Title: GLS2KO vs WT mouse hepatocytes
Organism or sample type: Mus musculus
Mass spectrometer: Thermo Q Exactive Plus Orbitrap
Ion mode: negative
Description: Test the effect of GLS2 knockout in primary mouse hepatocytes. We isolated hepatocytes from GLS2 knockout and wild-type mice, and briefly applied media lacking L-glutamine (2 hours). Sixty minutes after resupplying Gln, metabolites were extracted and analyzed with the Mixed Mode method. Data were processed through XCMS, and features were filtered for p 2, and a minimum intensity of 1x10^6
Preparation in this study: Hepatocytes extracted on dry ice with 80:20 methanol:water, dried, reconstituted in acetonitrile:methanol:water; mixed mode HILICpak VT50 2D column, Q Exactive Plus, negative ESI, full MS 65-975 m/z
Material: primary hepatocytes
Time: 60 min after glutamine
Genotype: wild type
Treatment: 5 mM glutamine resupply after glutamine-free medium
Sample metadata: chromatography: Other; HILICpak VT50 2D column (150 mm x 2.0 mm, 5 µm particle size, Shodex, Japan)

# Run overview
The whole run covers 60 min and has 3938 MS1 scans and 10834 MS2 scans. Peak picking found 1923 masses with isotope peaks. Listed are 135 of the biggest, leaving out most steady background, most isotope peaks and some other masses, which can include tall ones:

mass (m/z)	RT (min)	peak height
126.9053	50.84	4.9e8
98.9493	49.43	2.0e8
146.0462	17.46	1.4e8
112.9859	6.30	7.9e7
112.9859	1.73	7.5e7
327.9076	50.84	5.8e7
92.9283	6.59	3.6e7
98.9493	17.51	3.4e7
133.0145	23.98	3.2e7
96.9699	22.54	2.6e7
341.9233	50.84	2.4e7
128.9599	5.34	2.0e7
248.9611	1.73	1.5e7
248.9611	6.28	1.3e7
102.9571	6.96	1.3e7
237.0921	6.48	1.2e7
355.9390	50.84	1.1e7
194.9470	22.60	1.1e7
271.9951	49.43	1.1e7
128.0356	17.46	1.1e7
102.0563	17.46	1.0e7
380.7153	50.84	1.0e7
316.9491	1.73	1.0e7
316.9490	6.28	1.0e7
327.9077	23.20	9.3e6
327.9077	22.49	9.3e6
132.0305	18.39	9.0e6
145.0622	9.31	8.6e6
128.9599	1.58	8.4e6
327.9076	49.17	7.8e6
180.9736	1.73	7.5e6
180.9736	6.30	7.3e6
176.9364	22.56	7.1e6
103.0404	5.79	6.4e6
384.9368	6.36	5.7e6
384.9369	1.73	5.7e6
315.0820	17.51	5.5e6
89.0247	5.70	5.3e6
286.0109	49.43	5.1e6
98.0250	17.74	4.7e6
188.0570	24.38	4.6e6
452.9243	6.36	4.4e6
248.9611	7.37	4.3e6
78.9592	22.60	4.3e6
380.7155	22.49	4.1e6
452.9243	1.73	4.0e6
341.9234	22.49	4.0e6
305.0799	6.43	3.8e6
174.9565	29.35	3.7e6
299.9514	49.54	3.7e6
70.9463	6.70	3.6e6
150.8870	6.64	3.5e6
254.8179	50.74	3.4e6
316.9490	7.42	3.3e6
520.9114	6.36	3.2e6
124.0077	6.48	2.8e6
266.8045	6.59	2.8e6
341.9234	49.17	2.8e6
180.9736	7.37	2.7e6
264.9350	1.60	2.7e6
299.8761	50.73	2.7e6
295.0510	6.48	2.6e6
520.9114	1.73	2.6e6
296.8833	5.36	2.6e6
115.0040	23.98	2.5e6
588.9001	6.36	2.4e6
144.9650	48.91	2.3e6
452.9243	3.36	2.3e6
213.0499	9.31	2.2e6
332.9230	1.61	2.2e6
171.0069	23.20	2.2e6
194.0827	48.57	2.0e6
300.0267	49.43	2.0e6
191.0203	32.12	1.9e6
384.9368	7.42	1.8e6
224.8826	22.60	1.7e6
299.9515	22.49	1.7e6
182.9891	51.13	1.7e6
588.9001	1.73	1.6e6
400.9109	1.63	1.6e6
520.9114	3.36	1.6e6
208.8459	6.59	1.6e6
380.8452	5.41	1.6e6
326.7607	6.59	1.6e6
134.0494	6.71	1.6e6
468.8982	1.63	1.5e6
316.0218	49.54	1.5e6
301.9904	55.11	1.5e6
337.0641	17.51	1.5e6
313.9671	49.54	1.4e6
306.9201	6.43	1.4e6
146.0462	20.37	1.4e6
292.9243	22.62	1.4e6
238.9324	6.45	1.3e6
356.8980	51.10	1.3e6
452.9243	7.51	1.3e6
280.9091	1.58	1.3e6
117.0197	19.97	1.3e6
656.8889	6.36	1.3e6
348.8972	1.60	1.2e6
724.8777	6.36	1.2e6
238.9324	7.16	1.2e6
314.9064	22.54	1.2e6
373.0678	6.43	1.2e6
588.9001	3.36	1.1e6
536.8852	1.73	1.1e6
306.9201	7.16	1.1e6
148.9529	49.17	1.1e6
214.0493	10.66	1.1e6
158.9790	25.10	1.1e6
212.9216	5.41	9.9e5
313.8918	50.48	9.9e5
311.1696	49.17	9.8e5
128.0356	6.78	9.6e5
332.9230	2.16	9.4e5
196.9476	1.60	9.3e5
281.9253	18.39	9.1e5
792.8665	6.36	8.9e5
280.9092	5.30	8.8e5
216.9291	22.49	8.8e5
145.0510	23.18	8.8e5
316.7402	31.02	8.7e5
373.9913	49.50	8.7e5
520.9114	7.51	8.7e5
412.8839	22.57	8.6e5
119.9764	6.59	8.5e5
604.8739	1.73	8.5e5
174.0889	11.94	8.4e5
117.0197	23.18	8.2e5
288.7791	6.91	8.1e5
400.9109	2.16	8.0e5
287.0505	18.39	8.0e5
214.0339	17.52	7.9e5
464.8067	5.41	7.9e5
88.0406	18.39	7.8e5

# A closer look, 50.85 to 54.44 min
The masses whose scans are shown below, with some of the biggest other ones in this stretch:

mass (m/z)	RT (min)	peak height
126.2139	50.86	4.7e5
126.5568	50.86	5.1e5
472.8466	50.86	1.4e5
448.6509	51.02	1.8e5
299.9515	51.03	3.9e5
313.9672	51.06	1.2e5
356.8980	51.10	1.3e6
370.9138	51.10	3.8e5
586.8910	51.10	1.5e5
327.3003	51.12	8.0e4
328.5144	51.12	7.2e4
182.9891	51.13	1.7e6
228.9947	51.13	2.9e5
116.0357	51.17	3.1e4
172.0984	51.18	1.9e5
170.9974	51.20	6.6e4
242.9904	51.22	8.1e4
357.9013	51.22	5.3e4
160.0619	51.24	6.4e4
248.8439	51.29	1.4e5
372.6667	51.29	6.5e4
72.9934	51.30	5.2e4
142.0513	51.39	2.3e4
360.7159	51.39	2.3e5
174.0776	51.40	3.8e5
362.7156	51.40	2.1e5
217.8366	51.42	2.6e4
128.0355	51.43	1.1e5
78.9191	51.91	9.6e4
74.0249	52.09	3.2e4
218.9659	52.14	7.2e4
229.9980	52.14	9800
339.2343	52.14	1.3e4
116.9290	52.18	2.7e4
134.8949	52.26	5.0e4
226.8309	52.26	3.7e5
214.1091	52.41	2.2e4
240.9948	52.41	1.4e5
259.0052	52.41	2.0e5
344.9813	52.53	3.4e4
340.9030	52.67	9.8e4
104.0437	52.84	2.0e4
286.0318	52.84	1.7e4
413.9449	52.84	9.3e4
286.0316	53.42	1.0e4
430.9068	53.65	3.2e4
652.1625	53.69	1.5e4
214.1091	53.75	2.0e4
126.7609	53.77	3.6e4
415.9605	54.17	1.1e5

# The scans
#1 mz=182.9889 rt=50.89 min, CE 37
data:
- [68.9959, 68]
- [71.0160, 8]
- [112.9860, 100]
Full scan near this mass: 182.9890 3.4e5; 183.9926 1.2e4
Ion formula probably C3HF6O2-.
Peaks:
  112.9860 C2F3O2-
  68.9959 CF3-

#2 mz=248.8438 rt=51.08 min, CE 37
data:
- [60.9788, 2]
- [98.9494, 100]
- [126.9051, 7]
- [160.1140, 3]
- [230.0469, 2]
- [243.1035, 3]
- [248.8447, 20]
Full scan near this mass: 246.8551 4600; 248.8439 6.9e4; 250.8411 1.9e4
Likely inorganic or metal-containing ion.

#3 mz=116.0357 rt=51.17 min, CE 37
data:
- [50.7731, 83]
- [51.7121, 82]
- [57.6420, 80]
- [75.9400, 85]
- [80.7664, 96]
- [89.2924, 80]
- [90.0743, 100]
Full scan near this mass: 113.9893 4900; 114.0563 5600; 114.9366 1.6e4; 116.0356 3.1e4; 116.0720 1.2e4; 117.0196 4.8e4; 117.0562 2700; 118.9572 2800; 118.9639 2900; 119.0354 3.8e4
Ion formula probably C4H6NO3-. This scan alone may not settle the call. Some main peaks are unassigned, so the spectrum may be mixed.

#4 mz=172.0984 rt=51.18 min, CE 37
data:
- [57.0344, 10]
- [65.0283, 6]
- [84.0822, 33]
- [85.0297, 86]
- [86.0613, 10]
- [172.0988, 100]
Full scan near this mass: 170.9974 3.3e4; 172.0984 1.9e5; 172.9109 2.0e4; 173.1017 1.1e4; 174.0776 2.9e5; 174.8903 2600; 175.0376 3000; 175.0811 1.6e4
C8H14NO3-; most likely C8H15NO3 as [M-H]-. No structure assigned.
Chance of each structure for C8H15NO3 [M-H]-:
  CC(C)(C(=O)O)N1CCOCC1 0.33
  other 0.67
Peaks:
  172.0988 C8H14NO3- (precursor)
  86.0613 C4H8NO-
  85.0297 C4H5O2-
  84.0822 C5H10N-
  57.0344 C3H5O-

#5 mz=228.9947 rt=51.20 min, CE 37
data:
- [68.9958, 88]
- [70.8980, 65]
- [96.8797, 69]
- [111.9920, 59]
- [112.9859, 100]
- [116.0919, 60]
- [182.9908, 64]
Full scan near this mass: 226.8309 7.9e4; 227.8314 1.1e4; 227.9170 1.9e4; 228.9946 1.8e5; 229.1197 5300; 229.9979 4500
Ion formula C4H3F6O4-; adduct and structure open. Some main peaks are unassigned, so the spectrum may be mixed.

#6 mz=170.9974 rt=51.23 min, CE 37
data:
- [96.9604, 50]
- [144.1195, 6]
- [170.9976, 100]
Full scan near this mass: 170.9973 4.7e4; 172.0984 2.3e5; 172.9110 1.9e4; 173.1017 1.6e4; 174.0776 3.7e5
Ion formula C3H7O6S-; adduct and structure open. This scan alone may not settle the call.
Peaks:
  170.9976 C3H7O6S- (precursor)
  96.9604 HO4S-

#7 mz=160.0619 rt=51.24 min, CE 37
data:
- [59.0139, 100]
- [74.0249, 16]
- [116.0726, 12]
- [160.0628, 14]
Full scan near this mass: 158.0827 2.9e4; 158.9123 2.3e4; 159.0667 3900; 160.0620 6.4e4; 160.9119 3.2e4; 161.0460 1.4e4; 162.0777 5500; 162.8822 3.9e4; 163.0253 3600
Ion formula C6H10NO4-; adduct and structure open.
Peaks:
  160.0628 C6H10NO4- (precursor)
  116.0726 C5H10NO2-
  74.0249 C2H4NO2-
  59.0139 C2H3O2-

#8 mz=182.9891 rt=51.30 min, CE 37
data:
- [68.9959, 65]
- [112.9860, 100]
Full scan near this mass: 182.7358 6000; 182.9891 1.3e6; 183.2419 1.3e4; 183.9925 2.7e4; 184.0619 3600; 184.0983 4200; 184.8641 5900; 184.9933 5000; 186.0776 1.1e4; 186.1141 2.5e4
Ion formula probably C3HF6O2-.
Peaks:
  112.9860 C2F3O2-
  68.9959 CF3-

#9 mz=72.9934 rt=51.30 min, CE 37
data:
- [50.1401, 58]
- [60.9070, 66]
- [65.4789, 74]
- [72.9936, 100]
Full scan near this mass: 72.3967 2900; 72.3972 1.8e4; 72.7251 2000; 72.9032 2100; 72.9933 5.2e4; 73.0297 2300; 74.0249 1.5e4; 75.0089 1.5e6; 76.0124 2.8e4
Ion formula C2HO3-; adduct and structure open. Possibly formed in the source. Some main peaks are unassigned, so the spectrum may be mixed.

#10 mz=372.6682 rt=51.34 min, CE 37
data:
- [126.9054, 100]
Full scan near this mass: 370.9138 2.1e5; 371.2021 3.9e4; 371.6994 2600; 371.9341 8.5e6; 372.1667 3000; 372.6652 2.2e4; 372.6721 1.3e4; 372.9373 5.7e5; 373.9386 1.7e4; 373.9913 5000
Likely inorganic or metal-containing ion. The spectrum may be mixed.

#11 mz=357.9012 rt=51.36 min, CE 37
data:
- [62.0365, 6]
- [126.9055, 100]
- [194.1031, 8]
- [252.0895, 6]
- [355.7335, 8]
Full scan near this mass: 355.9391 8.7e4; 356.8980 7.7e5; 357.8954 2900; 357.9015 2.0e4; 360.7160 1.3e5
Likely inorganic or metal-containing ion.

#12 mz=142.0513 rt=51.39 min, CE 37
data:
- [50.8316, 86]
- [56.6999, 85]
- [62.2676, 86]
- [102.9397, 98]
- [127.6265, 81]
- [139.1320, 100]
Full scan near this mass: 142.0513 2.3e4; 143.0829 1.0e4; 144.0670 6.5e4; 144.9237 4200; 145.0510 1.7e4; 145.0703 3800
Ion formula probably C6H8NO3-. This ion alone may not settle the call. Some main peaks are unassigned, so the spectrum may be mixed.

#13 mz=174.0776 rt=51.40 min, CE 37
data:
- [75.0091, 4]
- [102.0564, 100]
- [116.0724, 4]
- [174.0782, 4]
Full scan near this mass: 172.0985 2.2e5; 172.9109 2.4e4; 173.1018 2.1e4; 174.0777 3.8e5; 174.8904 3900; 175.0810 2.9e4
C7H12NO4-; most likely C7H13NO4 as [M-H]-. No structure assigned. Class: Carboxylic acids and derivatives.
Peaks:
  174.0782 C7H12NO4- (precursor)
  102.0564 C4H8NO2-

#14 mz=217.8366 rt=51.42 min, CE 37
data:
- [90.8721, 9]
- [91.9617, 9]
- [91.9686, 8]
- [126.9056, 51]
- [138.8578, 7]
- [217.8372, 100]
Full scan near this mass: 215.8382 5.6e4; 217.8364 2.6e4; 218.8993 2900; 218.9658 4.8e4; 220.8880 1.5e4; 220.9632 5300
Likely inorganic or metal-containing ion.

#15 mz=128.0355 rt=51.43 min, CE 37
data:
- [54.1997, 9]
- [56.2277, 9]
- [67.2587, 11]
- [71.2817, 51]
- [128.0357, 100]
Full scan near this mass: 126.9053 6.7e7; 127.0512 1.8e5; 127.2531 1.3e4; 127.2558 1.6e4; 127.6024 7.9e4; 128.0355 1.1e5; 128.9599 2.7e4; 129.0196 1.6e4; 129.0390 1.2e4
Ion formula probably C5H6NO3-. This scan alone may not settle the call.

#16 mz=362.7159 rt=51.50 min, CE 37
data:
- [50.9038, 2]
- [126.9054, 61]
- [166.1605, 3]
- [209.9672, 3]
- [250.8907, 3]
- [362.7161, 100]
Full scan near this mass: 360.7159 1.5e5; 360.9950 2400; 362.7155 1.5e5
Likely inorganic or metal-containing ion.

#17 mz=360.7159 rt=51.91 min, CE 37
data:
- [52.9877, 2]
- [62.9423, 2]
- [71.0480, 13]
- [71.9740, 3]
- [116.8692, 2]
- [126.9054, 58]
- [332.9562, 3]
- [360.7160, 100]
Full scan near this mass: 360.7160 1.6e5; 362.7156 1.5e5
Likely inorganic or metal-containing ion.

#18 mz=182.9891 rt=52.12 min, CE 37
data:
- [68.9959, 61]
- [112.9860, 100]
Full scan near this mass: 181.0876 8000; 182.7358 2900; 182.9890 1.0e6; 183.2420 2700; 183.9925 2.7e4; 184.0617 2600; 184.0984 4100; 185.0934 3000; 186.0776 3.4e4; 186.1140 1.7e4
Ion formula C3HF6O2-; adduct and structure open. Class: Organooxygen compounds.
Peaks:
  112.9860 C2F3O2-
  68.9959 CF3-

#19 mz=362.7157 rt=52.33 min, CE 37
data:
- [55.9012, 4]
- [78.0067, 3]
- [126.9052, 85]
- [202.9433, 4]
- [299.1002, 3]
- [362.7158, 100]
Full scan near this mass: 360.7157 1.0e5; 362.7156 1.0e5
Likely inorganic or metal-containing ion.

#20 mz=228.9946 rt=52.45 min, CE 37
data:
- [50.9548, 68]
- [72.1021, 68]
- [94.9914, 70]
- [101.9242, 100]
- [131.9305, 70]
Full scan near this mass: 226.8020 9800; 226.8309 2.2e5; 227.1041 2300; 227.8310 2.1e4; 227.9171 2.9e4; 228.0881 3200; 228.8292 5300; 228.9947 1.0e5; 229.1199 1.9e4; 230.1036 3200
Likely inorganic or metal-containing ion.

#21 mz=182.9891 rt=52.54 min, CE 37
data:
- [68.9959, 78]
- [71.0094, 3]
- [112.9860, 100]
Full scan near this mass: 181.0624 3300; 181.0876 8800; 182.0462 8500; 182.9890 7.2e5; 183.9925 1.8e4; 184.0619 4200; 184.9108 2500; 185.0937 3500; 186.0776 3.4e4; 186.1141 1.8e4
Ion formula probably C3HF6O2-.
Peaks:
  112.9860 C2F3O2-
  68.9959 CF3-

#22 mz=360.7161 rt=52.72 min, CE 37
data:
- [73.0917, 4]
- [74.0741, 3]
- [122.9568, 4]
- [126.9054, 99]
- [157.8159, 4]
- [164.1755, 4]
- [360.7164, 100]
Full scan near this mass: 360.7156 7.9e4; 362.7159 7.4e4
Likely inorganic or metal-containing ion.

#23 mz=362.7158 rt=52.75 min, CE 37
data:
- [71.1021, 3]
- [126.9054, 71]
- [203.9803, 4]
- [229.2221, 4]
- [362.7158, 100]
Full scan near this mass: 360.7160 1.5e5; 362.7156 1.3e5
Likely inorganic or metal-containing ion.

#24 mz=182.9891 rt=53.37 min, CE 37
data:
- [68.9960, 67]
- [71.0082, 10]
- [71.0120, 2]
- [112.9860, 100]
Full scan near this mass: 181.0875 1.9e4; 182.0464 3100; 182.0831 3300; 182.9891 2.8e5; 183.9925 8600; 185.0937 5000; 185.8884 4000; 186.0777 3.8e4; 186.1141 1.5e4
Ion formula probably C3HF6O2-.
Peaks:
  112.9860 C2F3O2-
  68.9960 CF3-

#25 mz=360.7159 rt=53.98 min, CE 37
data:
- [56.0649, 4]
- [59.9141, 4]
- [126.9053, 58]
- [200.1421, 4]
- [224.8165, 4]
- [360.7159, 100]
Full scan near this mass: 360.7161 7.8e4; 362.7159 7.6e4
Likely inorganic or metal-containing ion.

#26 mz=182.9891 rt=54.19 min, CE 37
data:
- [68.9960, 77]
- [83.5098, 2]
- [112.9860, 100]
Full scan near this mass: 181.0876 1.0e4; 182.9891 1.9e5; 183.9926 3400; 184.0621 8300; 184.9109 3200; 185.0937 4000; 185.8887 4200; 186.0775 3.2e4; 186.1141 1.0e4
Ion formula C3HF6O2-; adduct and structure open.
Peaks:
  112.9860 C2F3O2-
  68.9960 CF3-

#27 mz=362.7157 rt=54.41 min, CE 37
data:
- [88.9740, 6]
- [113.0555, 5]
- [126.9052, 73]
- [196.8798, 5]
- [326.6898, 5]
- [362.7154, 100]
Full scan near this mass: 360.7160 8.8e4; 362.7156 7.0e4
Likely inorganic or metal-containing ion.

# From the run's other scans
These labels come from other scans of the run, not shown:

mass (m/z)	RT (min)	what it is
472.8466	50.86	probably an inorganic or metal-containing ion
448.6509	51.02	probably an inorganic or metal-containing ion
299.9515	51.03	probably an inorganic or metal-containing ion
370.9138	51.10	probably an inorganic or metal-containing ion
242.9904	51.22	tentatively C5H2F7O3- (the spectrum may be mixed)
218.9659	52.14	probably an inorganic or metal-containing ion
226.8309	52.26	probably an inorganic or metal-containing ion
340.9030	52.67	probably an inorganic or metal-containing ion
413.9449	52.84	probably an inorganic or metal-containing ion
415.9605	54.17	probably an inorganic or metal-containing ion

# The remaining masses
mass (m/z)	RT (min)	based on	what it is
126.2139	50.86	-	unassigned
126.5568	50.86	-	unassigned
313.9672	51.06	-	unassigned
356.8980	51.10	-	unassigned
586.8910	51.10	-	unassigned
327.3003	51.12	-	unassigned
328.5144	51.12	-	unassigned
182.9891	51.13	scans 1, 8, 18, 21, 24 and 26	tentatively C3HF6O2-
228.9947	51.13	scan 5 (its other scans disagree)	probably C4H3F6O4- (the spectrum may be mixed)
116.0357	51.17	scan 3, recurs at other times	tentatively C4H6NO3- (the spectrum may be mixed) (perhaps background, or a peak's tail)
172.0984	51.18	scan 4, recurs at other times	probably C8H15NO3 [M-H]- (perhaps background, or a peak's tail)
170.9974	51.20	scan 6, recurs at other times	probably C3H7O6S- (perhaps background, or a peak's tail)
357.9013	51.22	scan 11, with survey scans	probably an isotope peak of 356.8980
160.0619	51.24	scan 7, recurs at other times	C6H10NO4- (perhaps background, or a peak's tail)
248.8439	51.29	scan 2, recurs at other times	probably an inorganic or metal-containing ion (perhaps background, or a peak's tail)
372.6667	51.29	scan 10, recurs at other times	probably an inorganic or metal-containing ion (perhaps background, or a peak's tail)
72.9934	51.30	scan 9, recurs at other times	probably C2HO3- (the spectrum may be mixed) (perhaps background, or a peak's tail)
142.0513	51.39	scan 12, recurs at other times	tentatively C6H8NO3- (the spectrum may be mixed) (perhaps background, or a peak's tail)
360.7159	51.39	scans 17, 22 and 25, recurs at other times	probably an inorganic or metal-containing ion (perhaps background, or a peak's tail)
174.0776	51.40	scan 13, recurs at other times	probably C7H13NO4 [M-H]- (perhaps background, or a peak's tail)
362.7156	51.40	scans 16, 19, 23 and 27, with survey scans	probably an isotope peak of 360.7159
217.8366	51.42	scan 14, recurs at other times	probably an inorganic or metal-containing ion (perhaps background, or a peak's tail)
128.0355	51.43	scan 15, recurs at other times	tentatively C5H6NO3- (perhaps background, or a peak's tail)
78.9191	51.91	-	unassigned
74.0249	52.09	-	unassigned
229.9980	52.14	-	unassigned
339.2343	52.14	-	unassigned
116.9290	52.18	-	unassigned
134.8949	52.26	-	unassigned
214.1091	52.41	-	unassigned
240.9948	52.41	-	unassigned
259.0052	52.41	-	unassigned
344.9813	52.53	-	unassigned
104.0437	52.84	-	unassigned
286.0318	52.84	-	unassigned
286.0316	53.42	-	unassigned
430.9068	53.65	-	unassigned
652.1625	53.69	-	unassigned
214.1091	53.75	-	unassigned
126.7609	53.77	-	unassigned